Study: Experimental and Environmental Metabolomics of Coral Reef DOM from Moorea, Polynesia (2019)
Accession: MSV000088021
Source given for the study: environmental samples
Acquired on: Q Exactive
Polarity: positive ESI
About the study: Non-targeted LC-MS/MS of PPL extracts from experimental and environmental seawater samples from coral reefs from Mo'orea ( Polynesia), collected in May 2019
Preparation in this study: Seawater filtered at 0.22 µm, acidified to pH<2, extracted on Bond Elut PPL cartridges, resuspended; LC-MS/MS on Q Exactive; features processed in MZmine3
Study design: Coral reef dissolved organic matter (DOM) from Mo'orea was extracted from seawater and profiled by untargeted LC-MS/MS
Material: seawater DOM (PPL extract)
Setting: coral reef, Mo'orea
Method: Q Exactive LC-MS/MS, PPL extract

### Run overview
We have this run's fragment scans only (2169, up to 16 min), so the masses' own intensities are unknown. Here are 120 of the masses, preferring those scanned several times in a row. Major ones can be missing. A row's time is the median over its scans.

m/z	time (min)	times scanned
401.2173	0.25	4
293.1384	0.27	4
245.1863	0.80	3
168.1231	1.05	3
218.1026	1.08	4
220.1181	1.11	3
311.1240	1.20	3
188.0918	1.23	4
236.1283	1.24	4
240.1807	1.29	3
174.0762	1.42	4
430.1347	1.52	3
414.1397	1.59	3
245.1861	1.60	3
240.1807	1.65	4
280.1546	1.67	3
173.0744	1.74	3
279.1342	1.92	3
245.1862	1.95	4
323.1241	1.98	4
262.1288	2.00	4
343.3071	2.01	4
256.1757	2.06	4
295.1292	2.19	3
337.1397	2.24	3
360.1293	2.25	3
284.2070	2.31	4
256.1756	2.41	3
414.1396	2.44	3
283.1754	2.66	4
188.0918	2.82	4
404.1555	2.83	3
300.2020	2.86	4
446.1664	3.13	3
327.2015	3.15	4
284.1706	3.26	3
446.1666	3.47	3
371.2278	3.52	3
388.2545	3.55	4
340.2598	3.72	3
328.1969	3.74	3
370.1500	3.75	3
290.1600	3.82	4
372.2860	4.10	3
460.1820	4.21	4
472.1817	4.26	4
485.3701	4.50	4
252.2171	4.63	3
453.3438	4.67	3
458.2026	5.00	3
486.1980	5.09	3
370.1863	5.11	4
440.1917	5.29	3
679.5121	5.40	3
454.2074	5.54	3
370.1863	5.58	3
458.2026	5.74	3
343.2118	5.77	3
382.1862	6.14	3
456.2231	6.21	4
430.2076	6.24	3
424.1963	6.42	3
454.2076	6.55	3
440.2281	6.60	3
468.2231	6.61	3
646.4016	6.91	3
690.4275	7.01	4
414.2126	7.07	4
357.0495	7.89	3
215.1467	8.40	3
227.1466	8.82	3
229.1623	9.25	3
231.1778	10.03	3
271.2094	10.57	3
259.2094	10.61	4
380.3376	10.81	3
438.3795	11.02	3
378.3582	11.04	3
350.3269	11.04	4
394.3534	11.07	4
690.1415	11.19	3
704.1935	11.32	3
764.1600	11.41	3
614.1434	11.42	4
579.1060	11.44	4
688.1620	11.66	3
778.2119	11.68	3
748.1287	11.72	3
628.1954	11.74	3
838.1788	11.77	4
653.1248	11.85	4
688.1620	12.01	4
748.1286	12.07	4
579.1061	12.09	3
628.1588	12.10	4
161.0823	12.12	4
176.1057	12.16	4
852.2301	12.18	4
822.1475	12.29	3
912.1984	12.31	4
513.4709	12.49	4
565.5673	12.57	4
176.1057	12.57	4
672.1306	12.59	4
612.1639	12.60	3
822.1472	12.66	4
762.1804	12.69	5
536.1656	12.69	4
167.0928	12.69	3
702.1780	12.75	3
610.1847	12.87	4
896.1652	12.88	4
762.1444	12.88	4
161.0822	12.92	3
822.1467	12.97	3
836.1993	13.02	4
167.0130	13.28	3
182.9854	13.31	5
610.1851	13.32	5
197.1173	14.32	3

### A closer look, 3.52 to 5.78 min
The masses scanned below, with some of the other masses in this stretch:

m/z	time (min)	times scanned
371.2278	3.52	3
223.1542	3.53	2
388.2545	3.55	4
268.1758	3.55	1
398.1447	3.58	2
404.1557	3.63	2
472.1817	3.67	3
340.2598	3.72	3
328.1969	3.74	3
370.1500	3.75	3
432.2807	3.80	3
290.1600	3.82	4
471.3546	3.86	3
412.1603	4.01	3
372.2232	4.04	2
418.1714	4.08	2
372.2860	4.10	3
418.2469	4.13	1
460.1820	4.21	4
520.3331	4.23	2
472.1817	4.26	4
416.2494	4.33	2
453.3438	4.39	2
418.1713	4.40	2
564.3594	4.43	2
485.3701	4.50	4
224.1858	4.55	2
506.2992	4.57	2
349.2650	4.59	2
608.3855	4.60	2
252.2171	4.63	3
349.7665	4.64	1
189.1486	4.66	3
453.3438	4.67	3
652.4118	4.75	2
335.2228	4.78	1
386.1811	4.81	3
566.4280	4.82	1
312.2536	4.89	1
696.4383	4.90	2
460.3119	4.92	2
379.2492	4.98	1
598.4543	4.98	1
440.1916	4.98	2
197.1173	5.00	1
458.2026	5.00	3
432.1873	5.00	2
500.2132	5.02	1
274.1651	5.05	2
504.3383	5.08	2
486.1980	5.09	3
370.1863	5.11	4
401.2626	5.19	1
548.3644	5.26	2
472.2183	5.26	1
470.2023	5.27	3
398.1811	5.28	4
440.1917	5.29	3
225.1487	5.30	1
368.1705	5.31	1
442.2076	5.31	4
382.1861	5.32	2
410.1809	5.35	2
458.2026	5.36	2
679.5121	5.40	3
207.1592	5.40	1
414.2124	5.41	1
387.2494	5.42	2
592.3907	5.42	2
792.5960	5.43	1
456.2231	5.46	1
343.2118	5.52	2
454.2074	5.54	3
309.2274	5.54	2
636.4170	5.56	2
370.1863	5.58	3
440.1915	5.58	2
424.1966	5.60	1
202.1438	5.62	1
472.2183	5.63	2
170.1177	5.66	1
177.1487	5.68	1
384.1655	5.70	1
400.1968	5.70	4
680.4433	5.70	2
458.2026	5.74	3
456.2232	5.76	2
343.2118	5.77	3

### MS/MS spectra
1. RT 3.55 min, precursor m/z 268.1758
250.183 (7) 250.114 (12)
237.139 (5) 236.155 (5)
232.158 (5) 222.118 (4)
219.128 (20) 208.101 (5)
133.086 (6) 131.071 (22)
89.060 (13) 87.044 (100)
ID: C11H26NO6+; most likely C11H22O6 as [M+NH4]+. No structure assigned. This scan alone may not settle the call.
Fragment ions:
  87.044: C4H7O2+
  89.060: C4H9O2+ (C7H17NO4 lost)
  131.071: C6H11O3+
  133.086: C6H13O3+ (C5H13NO3 lost)
Ranked candidates for C11H22O6 [M+NH4]+:
  COCCOCCOCCOCCOCC=O: 19%
  methyl 3-[2-[2-(2-methoxyethoxy)ethoxy]ethoxy]propanoate, COCCOCCOCCOCCC(=O)OC: 12%
  other: 69%

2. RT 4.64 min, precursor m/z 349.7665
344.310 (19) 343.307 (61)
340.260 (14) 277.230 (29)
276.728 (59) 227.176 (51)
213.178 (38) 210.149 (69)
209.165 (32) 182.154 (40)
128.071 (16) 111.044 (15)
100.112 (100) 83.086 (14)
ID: Fragments with one fitting formula: 128.071 C6H10NO2+, 111.044 C6H7O2+, 100.112 C6H14N+, 83.086 C6H11+. No formula scored well. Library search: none.

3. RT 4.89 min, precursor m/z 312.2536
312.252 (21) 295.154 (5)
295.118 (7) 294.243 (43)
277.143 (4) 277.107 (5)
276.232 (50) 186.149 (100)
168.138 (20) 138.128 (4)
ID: C18H34NO3+; most likely C18H33NO3 as [M+H]+. No structure assigned.
Fragment ions:
  138.128: C9H16N+ (C9H18O3 lost)
  168.138: C10H18NO+ (C8H16O2 lost)
  186.149: C10H20NO2+ (C8H14O lost)
  276.232: C18H30NO+ (2 H2O lost)
  294.243: C18H32NO2+ (H2O lost)
  312.252: precursor

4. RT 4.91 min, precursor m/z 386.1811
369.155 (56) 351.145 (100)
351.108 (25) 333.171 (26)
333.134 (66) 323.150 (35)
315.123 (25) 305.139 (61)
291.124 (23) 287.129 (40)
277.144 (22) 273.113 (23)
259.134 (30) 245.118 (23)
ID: C18H28NO8+; most likely C18H24O8 as [M+NH4]+. No structure assigned.
Fragment ions:
  245.118: C15H17O3+
  259.134: C16H19O3+
  273.113: C16H17O4+
  277.144: C16H21O4+ (C2H7NO4 lost)
  287.129: C17H19O4+
  291.124: C16H19O5+
  305.139: C17H21O5+
  315.123: C18H19O5+
  323.150: C17H23O6+ (CH5NO2 lost)
  333.134: C18H21O6+ (2 H2O + NH3 lost)
  351.145: C18H23O7+ (H2O + NH3 lost)
  369.155: C18H25O8+ (NH3 lost)

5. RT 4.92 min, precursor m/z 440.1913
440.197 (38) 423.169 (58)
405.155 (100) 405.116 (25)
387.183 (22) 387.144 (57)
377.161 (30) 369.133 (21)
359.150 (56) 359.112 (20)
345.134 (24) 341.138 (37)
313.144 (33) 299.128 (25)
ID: C21H30NO9+; most likely C21H26O9 as [M+NH4]+. No structure assigned.
Fragment ions:
  299.128: C18H19O4+
  313.144: C19H21O4+
  341.138: C20H21O5+
  345.134: C19H21O6+
  359.112: C19H19O7+
  359.150: C20H23O6+
  369.133: C21H21O6+
  377.161: C20H25O7+ (CH5NO2 lost)
  387.144: C21H23O7+ (2 H2O + NH3 lost)
  405.155: C21H25O8+ (H2O + NH3 lost)

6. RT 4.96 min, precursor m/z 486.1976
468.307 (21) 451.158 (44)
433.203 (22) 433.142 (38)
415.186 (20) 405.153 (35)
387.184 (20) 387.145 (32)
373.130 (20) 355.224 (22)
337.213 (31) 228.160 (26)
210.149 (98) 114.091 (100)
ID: The ion is C22H32NO11+.
Fragment ions:
  210.149: C12H20NO2+
  228.160: C12H22NO3+
  373.130: C20H21O7+
  387.145: C21H23O7+

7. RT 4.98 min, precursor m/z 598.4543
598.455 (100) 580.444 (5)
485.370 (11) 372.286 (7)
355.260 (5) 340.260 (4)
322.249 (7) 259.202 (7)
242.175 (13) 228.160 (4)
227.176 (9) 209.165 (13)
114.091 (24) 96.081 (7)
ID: C31H60N5O6+; most likely C31H59N5O6 as [M+H]+. No structure assigned.
Fragment ions:
  96.081: C6H10N+
  114.091: C6H12NO+
  209.165: C12H21N2O+
  227.176: C12H23N2O2+
  228.160: C12H22NO3+
  242.175: C13H24NO3+
  259.202: C13H27N2O3+
  322.249: C18H32N3O2+
  340.260: C18H34N3O3+
  355.260: C19H35N2O4+
  372.286: C19H38N3O4+
  485.370: C25H49N4O5+ (C6H11NO lost)
  580.444: C31H58N5O5+ (H2O lost)
  598.455: precursor
Ranked candidates for C31H59N5O6 [M+H]+:
  COC(=O)CCCCCNC(=O)CCCCCNC(=O)CCCCCNC(=O)CCCCCNC(=O)CCCCCN (in silico): 18%
  other: 82%

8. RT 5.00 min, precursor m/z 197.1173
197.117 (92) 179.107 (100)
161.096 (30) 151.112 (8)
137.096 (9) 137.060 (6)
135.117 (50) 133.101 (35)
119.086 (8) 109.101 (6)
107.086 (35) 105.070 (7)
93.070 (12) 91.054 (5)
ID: [M+H]+ of Loliolide (C11H16O3); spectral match. CC1(C)CC(O)CC2(C)OC(=O)C=C12. Compound class: Benzofurans.
Fragment ions:
  91.054: C7H7+ (C4H10O3 lost)
  93.070: C7H9+ (C4H8O3 lost)
  105.070: C8H9+ (C3H8O3 lost)
  107.086: C8H11+ (C3H6O3 lost)
  109.101: C8H13+ (C3H4O3 lost)
  119.086: C9H11+ (C2H6O3 lost)
  133.101: C10H13+ (CH2O2 + H2O lost)
  135.117: C10H15+ (CH2O3 lost)
  137.060: C8H9O2+ (C3H8O lost)
  137.096: C9H13O+ (C2H4O2 lost)
  151.112: C10H15O+ (CH2O2 lost)
  161.096: C11H13O+ (2 H2O lost)
  179.107: C11H15O2+ (H2O lost)
  197.117: precursor

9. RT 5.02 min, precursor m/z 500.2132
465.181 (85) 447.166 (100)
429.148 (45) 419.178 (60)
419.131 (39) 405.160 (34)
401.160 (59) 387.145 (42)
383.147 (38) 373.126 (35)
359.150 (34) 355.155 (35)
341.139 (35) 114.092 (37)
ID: The ion is C23H34NO11+.
Fragment ions:
  341.139: C20H21O5+
  355.155: C21H23O5+
  359.150: C20H23O6+
  387.145: C21H23O7+
  401.160: C22H25O7+
  419.178: C18H29NO10+•
  447.166: C23H27O9+ (2 H2O + NH3 lost)

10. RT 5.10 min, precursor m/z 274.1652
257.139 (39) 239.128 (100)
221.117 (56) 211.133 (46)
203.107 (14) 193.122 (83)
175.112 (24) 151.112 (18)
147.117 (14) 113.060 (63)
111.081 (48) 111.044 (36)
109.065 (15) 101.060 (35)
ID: The ion is C13H24NO5+.
Fragment ions:
  101.060: C5H9O2+ (C8H15NO3 lost)
  109.065: C7H9O+ (C6H15NO4 lost)
  111.044: C6H7O2+ (C7H17NO3 lost)
  111.081: C7H11O+ (C6H13NO4 lost)
  113.060: C6H9O2+ (C7H15NO3 lost)
  147.117: C11H15+
  151.112: C10H15O+ (C3H9NO4 lost)
  175.112: C12H15O+
  193.122: C12H17O2+
  203.107: C13H15O2+
  211.133: C12H19O3+ (CH5NO2 lost)
  221.117: C13H17O3+ (2 H2O + NH3 lost)
  239.128: C13H19O4+ (H2O + NH3 lost)
  257.139: C13H21O5+ (NH3 lost)

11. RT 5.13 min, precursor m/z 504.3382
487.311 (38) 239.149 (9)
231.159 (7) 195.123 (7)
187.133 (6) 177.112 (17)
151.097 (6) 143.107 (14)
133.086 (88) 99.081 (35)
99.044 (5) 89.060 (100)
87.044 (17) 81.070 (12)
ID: C22H50NO11+; most likely C22H46O11 as [M+NH4]+. No structure assigned. Class: Organooxygen compounds.
Fragment ions:
  81.070: C6H9+
  87.044: C4H7O2+
  89.060: C4H9O2+
  99.044: C5H7O2+
  99.081: C6H11O+
  133.086: C6H13O3+
  143.107: C8H15O2+
  151.097: C6H15O4+
  177.112: C8H17O4+
  187.133: C10H19O3+
  195.123: C8H19O5+
  231.159: C12H23O4+
  239.149: C10H23O6+
  487.311: C22H47O11+ (NH3 lost)

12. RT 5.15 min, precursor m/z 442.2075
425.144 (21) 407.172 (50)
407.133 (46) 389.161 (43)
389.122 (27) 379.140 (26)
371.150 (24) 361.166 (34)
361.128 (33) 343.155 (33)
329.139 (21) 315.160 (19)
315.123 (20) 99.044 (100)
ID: C21H32NO9+; most likely C21H28O9 as [M+NH4]+. No structure assigned.
Fragment ions:
  99.044: C5H7O2+
  315.123: C18H19O5+
  315.160: C19H23O4+
  329.139: C19H21O5+
  343.155: C20H23O5+
  361.128: C19H21O7+
  361.166: C20H25O6+
  371.150: C21H23O6+
  379.140: C19H23O8+
  389.161: C21H25O7+ (2 H2O + NH3 lost)
  407.172: C21H27O8+ (H2O + NH3 lost)

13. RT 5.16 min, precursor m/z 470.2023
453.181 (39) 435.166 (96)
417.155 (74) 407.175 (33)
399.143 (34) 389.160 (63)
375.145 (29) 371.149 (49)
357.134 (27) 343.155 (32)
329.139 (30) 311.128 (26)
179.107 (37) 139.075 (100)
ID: C22H32NO10+; most likely C22H28O10 as [M+NH4]+. No structure assigned.
Fragment ions:
  139.075: C8H11O2+
  179.107: C11H15O2+
  311.128: C19H19O4+
  329.139: C19H21O5+
  343.155: C20H23O5+
  357.134: C20H21O6+
  371.149: C21H23O6+
  375.145: C20H23O7+
  389.160: C21H25O7+
  399.143: C22H23O7+
  417.155: C22H25O8+ (2 H2O + NH3 lost)
  435.166: C22H27O9+ (H2O + NH3 lost)

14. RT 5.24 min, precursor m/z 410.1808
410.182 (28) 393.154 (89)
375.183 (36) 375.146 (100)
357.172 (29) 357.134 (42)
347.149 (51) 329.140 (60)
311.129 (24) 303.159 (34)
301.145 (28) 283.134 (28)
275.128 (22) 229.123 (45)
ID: C20H28NO8+; most likely C20H24O8 as [M+NH4]+. No structure assigned.
Fragment ions:
  229.123: C15H17O2+ (C5H11NO6 lost)
  275.128: C16H19O4+ (C4H9NO4 lost)
  301.145: C18H21O4+ (C2H7NO4 lost)
  303.159: C18H23O4+ (C2H5NO4 lost)
  311.129: C19H19O4+
  329.140: C19H21O5+
  347.149: C19H23O6+ (CH5NO2 lost)
  357.134: C20H21O6+ (2 H2O + NH3 lost)
  375.146: C20H23O7+ (H2O + NH3 lost)
  393.154: C20H25O8+ (NH3 lost)
  410.182: precursor

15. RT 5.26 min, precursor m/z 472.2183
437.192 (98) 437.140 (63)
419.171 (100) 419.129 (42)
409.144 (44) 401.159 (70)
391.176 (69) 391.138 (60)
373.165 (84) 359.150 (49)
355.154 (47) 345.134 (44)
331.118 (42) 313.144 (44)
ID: The ion is C22H34NO10+.
Fragment ions:
  313.144: C19H21O4+
  345.134: C19H21O6+
  355.154: C21H23O5+
  359.150: C20H23O6+
  373.165: C21H25O6+
  391.138: C20H23O8+
  391.176: C21H27O7+
  401.159: C22H25O7+
  419.171: C22H27O8+ (2 H2O + NH3 lost)

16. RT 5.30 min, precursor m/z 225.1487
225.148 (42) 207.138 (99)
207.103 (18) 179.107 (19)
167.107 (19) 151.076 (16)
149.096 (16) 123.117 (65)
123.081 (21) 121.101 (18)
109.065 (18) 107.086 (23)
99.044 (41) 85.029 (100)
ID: The ion is C13H21O3+.
Fragment ions:
  85.029: C4H5O2+ (C9H16O lost)
  99.044: C5H7O2+ (C8H14O lost)
  107.086: C8H11+ (C5H10O3 lost)
  109.065: C7H9O+ (C6H12O2 lost)
  121.101: C9H13+ (C4H8O3 lost)
  123.081: C8H11O+ (C5H10O2 lost)
  123.117: C9H15+ (C4H6O3 lost)
  149.096: C10H13O+ (C3H8O2 lost)
  151.076: C9H11O2+ (C4H10O lost)
  167.107: C10H15O2+ (C3H6O lost)
  179.107: C11H15O2+ (C2H6O lost)
  207.138: C13H19O2+ (H2O lost)
  225.148: precursor

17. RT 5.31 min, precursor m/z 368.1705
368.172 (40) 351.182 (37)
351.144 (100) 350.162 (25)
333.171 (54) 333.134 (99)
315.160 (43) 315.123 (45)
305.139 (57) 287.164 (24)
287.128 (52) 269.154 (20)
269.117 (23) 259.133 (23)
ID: C18H26NO7+; most likely C18H22O7 as [M+NH4]+. No structure assigned.
Fragment ions:
  259.133: C16H19O3+ (C2H7NO4 lost)
  269.117: C17H17O3+
  287.128: C17H19O4+
  305.139: C17H21O5+ (CH5NO2 lost)
  315.123: C18H19O5+ (2 H2O + NH3 lost)
  333.134: C18H21O6+ (H2O + NH3 lost)
  351.144: C18H23O7+ (NH3 lost)
  368.172: precursor

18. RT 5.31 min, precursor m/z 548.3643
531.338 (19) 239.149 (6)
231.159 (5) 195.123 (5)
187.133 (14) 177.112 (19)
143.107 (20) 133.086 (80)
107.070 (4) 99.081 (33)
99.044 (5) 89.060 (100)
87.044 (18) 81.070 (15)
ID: C24H54NO12+; most likely C24H50O12 as [M+NH4]+. No structure assigned. Class: Organooxygen compounds.
Fragment ions:
  81.070: C6H9+
  87.044: C4H7O2+
  89.060: C4H9O2+
  99.044: C5H7O2+
  99.081: C6H11O+
  107.070: C4H11O3+
  133.086: C6H13O3+
  143.107: C8H15O2+
  177.112: C8H17O4+
  187.133: C10H19O3+
  195.123: C8H19O5+
  231.159: C12H23O4+
  239.149: C10H23O6+
  531.338: C24H51O12+ (NH3 lost)

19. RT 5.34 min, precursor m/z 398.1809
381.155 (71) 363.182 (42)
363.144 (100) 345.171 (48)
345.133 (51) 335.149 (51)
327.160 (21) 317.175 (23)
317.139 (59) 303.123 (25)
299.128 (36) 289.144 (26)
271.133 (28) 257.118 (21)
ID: C19H28NO8+; most likely C19H24O8 as [M+NH4]+. No structure assigned.
Fragment ions:
  257.118: C16H17O3+
  271.133: C17H19O3+
  289.144: C17H21O4+ (C2H7NO4 lost)
  299.128: C18H19O4+
  303.123: C17H19O5+
  317.139: C18H21O5+
  335.149: C18H23O6+ (CH5NO2 lost)
  345.133: C19H21O6+ (2 H2O + NH3 lost)
  363.144: C19H23O7+ (H2O + NH3 lost)
  381.155: C19H25O8+ (NH3 lost)

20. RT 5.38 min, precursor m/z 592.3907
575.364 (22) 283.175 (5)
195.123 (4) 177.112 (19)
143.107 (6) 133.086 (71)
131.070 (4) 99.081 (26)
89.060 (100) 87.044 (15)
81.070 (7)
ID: Level 3: related to the [M+NH4]+ ion of dodecaethylene glycol, OCCOCCOCCOCCOCCOCCOCCOCCOCCOCCOCCOCCO, with +C2H4 (+28.0313 Da). Likely C26H54O13, observed as [M+NH4]+. The link is tentative.
Fragment ions:
  87.044: C4H7O2+
  89.060: C4H9O2+
  131.070: C6H11O3+
  133.086: C6H13O3+
  177.112: C8H17O4+
  575.364: C26H55O13+ (NH3 lost)

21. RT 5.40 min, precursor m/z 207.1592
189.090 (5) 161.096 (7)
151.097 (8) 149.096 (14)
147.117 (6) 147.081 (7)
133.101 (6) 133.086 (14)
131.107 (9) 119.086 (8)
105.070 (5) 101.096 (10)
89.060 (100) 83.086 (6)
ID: [M+H]+ of C10H22O4; probably Triethylene glycol monobutyl ether, CCCCOCCOCCOCCO or a near isomer. Class: Organooxygen compounds.
Fragment ions:
  83.086: C6H11+
  89.060: C4H9O2+ (C6H14O2 lost)
  101.096: C6H13O+ (C4H10O3 lost)
  105.070: C8H9+
  119.086: C9H11+
  131.107: C7H15O2+ (C3H8O2 lost)
  133.086: C6H13O3+ (C4H10O lost)
  151.097: C6H15O4+ (C4H8 lost)
Ranked candidates for C10H22O4 [M+H]+:
  Triethylene glycol monobutyl ether, CCCCOCCOCCOCCO: 18%
  other: 82%

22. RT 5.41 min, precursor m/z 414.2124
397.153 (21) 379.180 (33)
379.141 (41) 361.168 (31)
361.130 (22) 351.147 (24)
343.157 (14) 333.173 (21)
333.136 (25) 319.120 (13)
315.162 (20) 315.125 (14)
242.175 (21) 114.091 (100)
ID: The ion is C20H32NO8+. This scan alone may not settle the call.

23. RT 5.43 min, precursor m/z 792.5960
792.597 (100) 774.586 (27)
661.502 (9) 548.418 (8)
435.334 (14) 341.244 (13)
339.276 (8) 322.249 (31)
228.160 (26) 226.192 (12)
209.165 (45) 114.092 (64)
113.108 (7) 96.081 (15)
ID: Mass differences fit H2O to 774.586. Fragments with one fitting formula: 114.092 C6H12NO+, 113.108 C6H13N2+, 96.081 C6H10N+. No formula scored well. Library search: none.

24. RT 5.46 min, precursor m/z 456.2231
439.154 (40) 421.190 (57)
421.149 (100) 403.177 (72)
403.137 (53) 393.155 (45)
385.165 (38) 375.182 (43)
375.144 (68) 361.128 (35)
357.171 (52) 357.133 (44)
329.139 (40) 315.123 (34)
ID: C22H34NO9+; most likely C22H30O9 as [M+NH4]+. No structure assigned.
Fragment ions:
  329.139: C19H21O5+
  357.133: C20H21O6+
  357.171: C21H25O5+
  361.128: C19H21O7+
  375.144: C20H23O7+
  375.182: C21H27O6+
  385.165: C22H25O6+
  393.155: C20H25O8+
  403.177: C22H27O7+ (2 H2O + NH3 lost)

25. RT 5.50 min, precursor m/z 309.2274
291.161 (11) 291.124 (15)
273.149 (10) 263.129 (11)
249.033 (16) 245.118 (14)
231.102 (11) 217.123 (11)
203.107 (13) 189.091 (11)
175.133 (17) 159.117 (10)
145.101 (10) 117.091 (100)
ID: [M+H]+ of C15H32O6; a weak lead is PPG (5), CC(O)COC(C)COC(C)COC(C)COC(C)CO or something close to it.

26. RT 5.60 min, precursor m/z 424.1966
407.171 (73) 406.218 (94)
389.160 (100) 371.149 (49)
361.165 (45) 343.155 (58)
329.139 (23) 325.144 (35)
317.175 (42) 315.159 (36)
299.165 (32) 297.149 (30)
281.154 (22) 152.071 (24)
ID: The ion is C21H30NO8+.
Fragment ions:
  152.071: C8H10NO2+
  281.154: C19H21O2+
  297.149: C19H21O3+
  299.165: C19H23O3+ (C2H7NO5 lost)
  315.159: C19H23O4+ (C2H7NO4 lost)
  317.175: C19H25O4+ (C2H5NO4 lost)
  325.144: C20H21O4+
  329.139: C19H21O5+
  343.155: C20H23O5+
  361.165: C20H25O6+ (CH5NO2 lost)
  371.149: C21H23O6+ (2 H2O + NH3 lost)
  389.160: C21H25O7+ (H2O + NH3 lost)
  407.171: C21H27O8+ (NH3 lost)

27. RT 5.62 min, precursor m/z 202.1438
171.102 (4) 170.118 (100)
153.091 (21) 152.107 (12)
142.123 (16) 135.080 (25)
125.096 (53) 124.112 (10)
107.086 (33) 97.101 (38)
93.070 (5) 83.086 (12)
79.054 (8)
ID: The ion is C10H20NO3+. Class: Fatty Acyls.
Fragment ions:
  79.054: C6H7+
  83.086: C6H11+ (C4H9NO3 lost)
  93.070: C7H9+
  97.101: C7H13+ (C3H7NO3 lost)
  107.086: C8H11+
  124.112: C8H14N+ (C2H6O3 lost)
  125.096: C8H13O+ (C2H7NO2 lost)
  135.080: C9H11O+
  142.123: C8H16NO+ (C2H4O2 lost)
  152.107: C9H14NO+
  153.091: C9H13O2+
  170.118: C9H16NO2+ (CH4O lost)
  171.102: C9H15O3+ (CH5N lost)

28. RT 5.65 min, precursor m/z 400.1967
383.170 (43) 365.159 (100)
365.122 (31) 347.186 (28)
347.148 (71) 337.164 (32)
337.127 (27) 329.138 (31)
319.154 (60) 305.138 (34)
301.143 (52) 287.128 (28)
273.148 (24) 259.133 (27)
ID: C19H30NO8+; most likely C19H26O8 as [M+NH4]+. No structure assigned.
Fragment ions:
  259.133: C16H19O3+
  273.148: C17H21O3+
  287.128: C17H19O4+
  301.143: C18H21O4+
  305.138: C17H21O5+
  319.154: C18H23O5+
  329.138: C19H21O5+
  337.127: C17H21O7+
  337.164: C18H25O6+ (CH5NO2 lost)
  347.148: C19H23O6+ (2 H2O + NH3 lost)
  365.159: C19H25O7+ (H2O + NH3 lost)
  383.170: C19H27O8+ (NH3 lost)

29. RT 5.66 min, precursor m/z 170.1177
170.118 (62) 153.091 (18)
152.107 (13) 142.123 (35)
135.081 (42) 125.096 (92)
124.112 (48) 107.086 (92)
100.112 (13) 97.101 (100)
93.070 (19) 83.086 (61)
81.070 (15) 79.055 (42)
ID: The ion is C9H16NO2+. May be an in-source fragment.
Fragment ions:
  79.055: C6H7+ (C3H9NO2 lost)
  81.070: C6H9+ (C3H7NO2 lost)
  83.086: C6H11+ (C3H5NO2 lost)
  93.070: C7H9+ (C2H7NO2 lost)
  97.101: C7H13+ (C2H3NO2 lost)
  100.112: C6H14N+ (C3H2O2 lost)
  107.086: C8H11+ (CH5NO2 lost)
  124.112: C8H14N+ (CH2O2 lost)
  125.096: C8H13O+ (CH3NO lost)
  135.081: C9H11O+ (H2O + NH3 lost)
  142.123: C8H16NO+ (CO lost)
  152.107: C9H14NO+ (H2O lost)
  153.091: C9H13O2+ (NH3 lost)
  170.118: precursor

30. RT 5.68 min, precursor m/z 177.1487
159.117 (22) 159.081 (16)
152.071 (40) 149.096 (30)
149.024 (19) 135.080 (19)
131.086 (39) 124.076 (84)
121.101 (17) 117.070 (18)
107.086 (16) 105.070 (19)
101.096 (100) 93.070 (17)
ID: C9H21O3+; most likely C9H20O3 as [M+H]+. No structure assigned. Much of the strong signal is not assigned to this ion.

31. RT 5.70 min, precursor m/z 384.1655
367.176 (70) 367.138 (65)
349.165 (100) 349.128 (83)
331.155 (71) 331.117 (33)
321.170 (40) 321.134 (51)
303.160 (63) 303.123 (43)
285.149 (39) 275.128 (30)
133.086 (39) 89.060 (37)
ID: C18H26NO8+; most likely C18H22O8 as [M+NH4]+. No structure assigned.
Fragment ions:
  89.060: C4H9O2+
  133.086: C6H13O3+
  275.128: C16H19O4+ (C2H7NO4 lost)
  303.123: C17H19O5+
  321.134: C17H21O6+ (CH5NO2 lost)
  331.117: C18H19O6+ (2 H2O + NH3 lost)
  349.128: C18H21O7+ (H2O + NH3 lost)
  367.138: C18H23O8+ (NH3 lost)

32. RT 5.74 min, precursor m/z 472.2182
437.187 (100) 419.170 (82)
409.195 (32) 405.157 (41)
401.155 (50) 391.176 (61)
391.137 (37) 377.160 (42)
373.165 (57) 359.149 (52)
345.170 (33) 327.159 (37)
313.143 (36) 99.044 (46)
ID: The ion is C22H34NO10+.
Fragment ions:
  99.044: C5H7O2+
  313.143: C19H21O4+
  327.159: C20H23O4+
  345.170: C20H25O5+
  359.149: C20H23O6+
  373.165: C21H25O6+
  377.160: C20H25O7+
  391.176: C21H27O7+
  419.170: C22H27O8+ (2 H2O + NH3 lost)

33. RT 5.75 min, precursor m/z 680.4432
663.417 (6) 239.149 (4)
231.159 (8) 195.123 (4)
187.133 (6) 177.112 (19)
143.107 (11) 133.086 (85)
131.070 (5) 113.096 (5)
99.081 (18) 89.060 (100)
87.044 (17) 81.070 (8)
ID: C30H66NO15+; most likely C30H62O15 as [M+NH4]+. No structure assigned. Class: Organooxygen compounds.
Fragment ions:
  81.070: C6H9+
  87.044: C4H7O2+
  89.060: C4H9O2+
  99.081: C6H11O+
  113.096: C7H13O+
  131.070: C6H11O3+
  133.086: C6H13O3+
  143.107: C8H15O2+
  177.112: C8H17O4+
  187.133: C10H19O3+
  195.123: C8H19O5+
  231.159: C12H23O4+
  239.149: C10H23O6+
  663.417: C30H63O15+ (NH3 lost)
Ranked candidates for C30H62O15 [M+NH4]+:
  CCC(COCCOCCOCCOCCO)(COCCOCCOCCOCCO)COCCOCCOCCOCCO (in silico): 10%
  OCCOCCOCCOCCOCCOCCOCCCCOCCOCCOCCOCCOCCOCCOCCO: 4%
  other: 86%

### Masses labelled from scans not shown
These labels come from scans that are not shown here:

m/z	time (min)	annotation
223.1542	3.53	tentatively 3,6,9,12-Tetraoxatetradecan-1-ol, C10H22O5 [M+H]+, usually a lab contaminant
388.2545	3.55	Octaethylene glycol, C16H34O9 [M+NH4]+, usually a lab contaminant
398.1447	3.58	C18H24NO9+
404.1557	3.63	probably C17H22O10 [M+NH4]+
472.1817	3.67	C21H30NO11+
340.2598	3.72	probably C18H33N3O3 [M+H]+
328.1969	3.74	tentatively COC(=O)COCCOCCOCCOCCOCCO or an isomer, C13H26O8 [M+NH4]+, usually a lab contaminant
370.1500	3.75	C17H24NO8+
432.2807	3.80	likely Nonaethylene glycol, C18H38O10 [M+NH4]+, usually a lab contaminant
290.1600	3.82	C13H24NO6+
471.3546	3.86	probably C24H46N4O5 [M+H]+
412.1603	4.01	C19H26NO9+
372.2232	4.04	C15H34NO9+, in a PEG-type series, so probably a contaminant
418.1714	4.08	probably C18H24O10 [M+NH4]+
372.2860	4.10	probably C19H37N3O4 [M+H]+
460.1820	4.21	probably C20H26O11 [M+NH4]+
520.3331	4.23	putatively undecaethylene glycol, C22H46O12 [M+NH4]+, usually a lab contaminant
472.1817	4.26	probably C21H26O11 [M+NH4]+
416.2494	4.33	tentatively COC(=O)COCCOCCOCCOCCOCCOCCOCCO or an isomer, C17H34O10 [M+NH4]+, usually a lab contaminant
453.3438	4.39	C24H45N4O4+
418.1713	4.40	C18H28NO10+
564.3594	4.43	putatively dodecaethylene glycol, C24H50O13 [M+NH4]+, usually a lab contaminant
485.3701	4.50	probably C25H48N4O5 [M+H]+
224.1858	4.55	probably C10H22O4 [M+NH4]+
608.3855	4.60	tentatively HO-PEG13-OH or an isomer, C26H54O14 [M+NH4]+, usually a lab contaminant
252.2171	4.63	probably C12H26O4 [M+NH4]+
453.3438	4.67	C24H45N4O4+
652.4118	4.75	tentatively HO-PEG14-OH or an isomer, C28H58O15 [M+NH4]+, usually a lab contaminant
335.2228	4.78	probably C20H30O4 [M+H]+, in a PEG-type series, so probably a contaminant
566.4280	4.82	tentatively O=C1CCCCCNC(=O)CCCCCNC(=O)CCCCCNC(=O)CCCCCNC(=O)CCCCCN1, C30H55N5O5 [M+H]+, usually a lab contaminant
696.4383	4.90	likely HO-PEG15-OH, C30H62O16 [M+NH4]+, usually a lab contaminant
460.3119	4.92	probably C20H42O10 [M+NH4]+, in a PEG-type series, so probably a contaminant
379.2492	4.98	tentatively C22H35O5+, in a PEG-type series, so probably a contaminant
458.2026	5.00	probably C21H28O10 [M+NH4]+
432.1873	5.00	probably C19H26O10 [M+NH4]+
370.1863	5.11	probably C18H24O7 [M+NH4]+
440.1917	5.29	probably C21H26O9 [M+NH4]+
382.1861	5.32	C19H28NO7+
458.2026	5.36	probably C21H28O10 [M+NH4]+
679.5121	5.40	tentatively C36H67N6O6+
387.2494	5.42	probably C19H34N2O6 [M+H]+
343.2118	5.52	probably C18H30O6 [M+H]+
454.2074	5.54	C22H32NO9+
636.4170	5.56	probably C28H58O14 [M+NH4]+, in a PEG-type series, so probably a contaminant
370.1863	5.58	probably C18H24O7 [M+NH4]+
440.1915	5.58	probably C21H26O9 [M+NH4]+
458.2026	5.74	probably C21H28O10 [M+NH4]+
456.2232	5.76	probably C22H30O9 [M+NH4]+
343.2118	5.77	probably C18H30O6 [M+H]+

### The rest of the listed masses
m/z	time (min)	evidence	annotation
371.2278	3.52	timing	probably [M+H]+ of the molecule that gives 388.2545 (Octaethylene glycol), usually a lab contaminant
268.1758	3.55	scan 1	probably C11H22O6 [M+NH4]+
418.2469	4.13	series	likely an ethoxylated polymer, one of a series with steps of C2H4O
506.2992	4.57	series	likely an ethoxylated polymer, one of a series with steps of C2H4O
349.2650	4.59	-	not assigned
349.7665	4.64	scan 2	not assigned
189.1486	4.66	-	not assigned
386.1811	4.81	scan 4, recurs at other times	probably C18H24O8 [M+NH4]+ (perhaps background, or a peak's tail)
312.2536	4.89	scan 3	probably C18H33NO3 [M+H]+
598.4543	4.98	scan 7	probably C31H59N5O6 [M+H]+
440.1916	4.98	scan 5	probably C21H26O9 [M+NH4]+
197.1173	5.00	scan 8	putatively Loliolide, C11H16O3 [M+H]+
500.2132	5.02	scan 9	C23H34NO11+
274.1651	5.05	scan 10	C13H24NO5+
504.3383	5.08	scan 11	probably C22H46O11 [M+NH4]+, in a PEG-type series, so probably a contaminant
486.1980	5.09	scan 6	C22H32NO11+
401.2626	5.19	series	likely an ethoxylated polymer, one of a series with steps of C2H4O
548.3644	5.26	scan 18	probably C24H50O12 [M+NH4]+, in a PEG-type series, so probably a contaminant
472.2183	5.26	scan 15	C22H34NO10+
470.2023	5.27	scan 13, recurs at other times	probably C22H28O10 [M+NH4]+ (perhaps background, or a peak's tail)
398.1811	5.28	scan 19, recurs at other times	probably C19H24O8 [M+NH4]+ (perhaps background, or a peak's tail)
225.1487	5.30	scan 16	C13H21O3+
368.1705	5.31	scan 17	probably C18H22O7 [M+NH4]+
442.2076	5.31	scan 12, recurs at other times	probably C21H28O9 [M+NH4]+ (perhaps background, or a peak's tail)
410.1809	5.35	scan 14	probably C20H24O8 [M+NH4]+
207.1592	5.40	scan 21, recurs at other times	likely Triethylene glycol monobutyl ether or an isomer, C10H22O4 [M+H]+, usually a lab contaminant (perhaps background, or a peak's tail)
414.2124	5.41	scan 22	probably C20H32NO8+
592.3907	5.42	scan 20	probably C26H54O13 [M+NH4]+, in a PEG-type series, so probably a contaminant
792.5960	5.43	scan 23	not assigned
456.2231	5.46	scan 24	probably C22H30O9 [M+NH4]+
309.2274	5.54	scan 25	tentatively PPG (5) or an isomer, C15H32O6 [M+H]+, usually a lab contaminant
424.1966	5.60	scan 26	C21H30NO8+
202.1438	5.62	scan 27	C10H20NO3+
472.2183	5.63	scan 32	C22H34NO10+
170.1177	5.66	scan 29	C9H16NO2+
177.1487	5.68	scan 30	probably C9H20O3 [M+H]+ (the spectrum may be mixed)
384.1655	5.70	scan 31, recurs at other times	probably C18H22O8 [M+NH4]+ (perhaps background, or a peak's tail)
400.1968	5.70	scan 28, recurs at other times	probably C19H26O8 [M+NH4]+ (perhaps background, or a peak's tail)
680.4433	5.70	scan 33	probably C30H62O15 [M+NH4]+, in a PEG-type series, so probably a contaminant

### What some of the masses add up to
- At 3.55 min, 2 masses probably come from one molecule, Octaethylene glycol (C16H34O9), usually a lab contaminant: 388.2545 [M+NH4]+ and 371.2278 [M+H]+.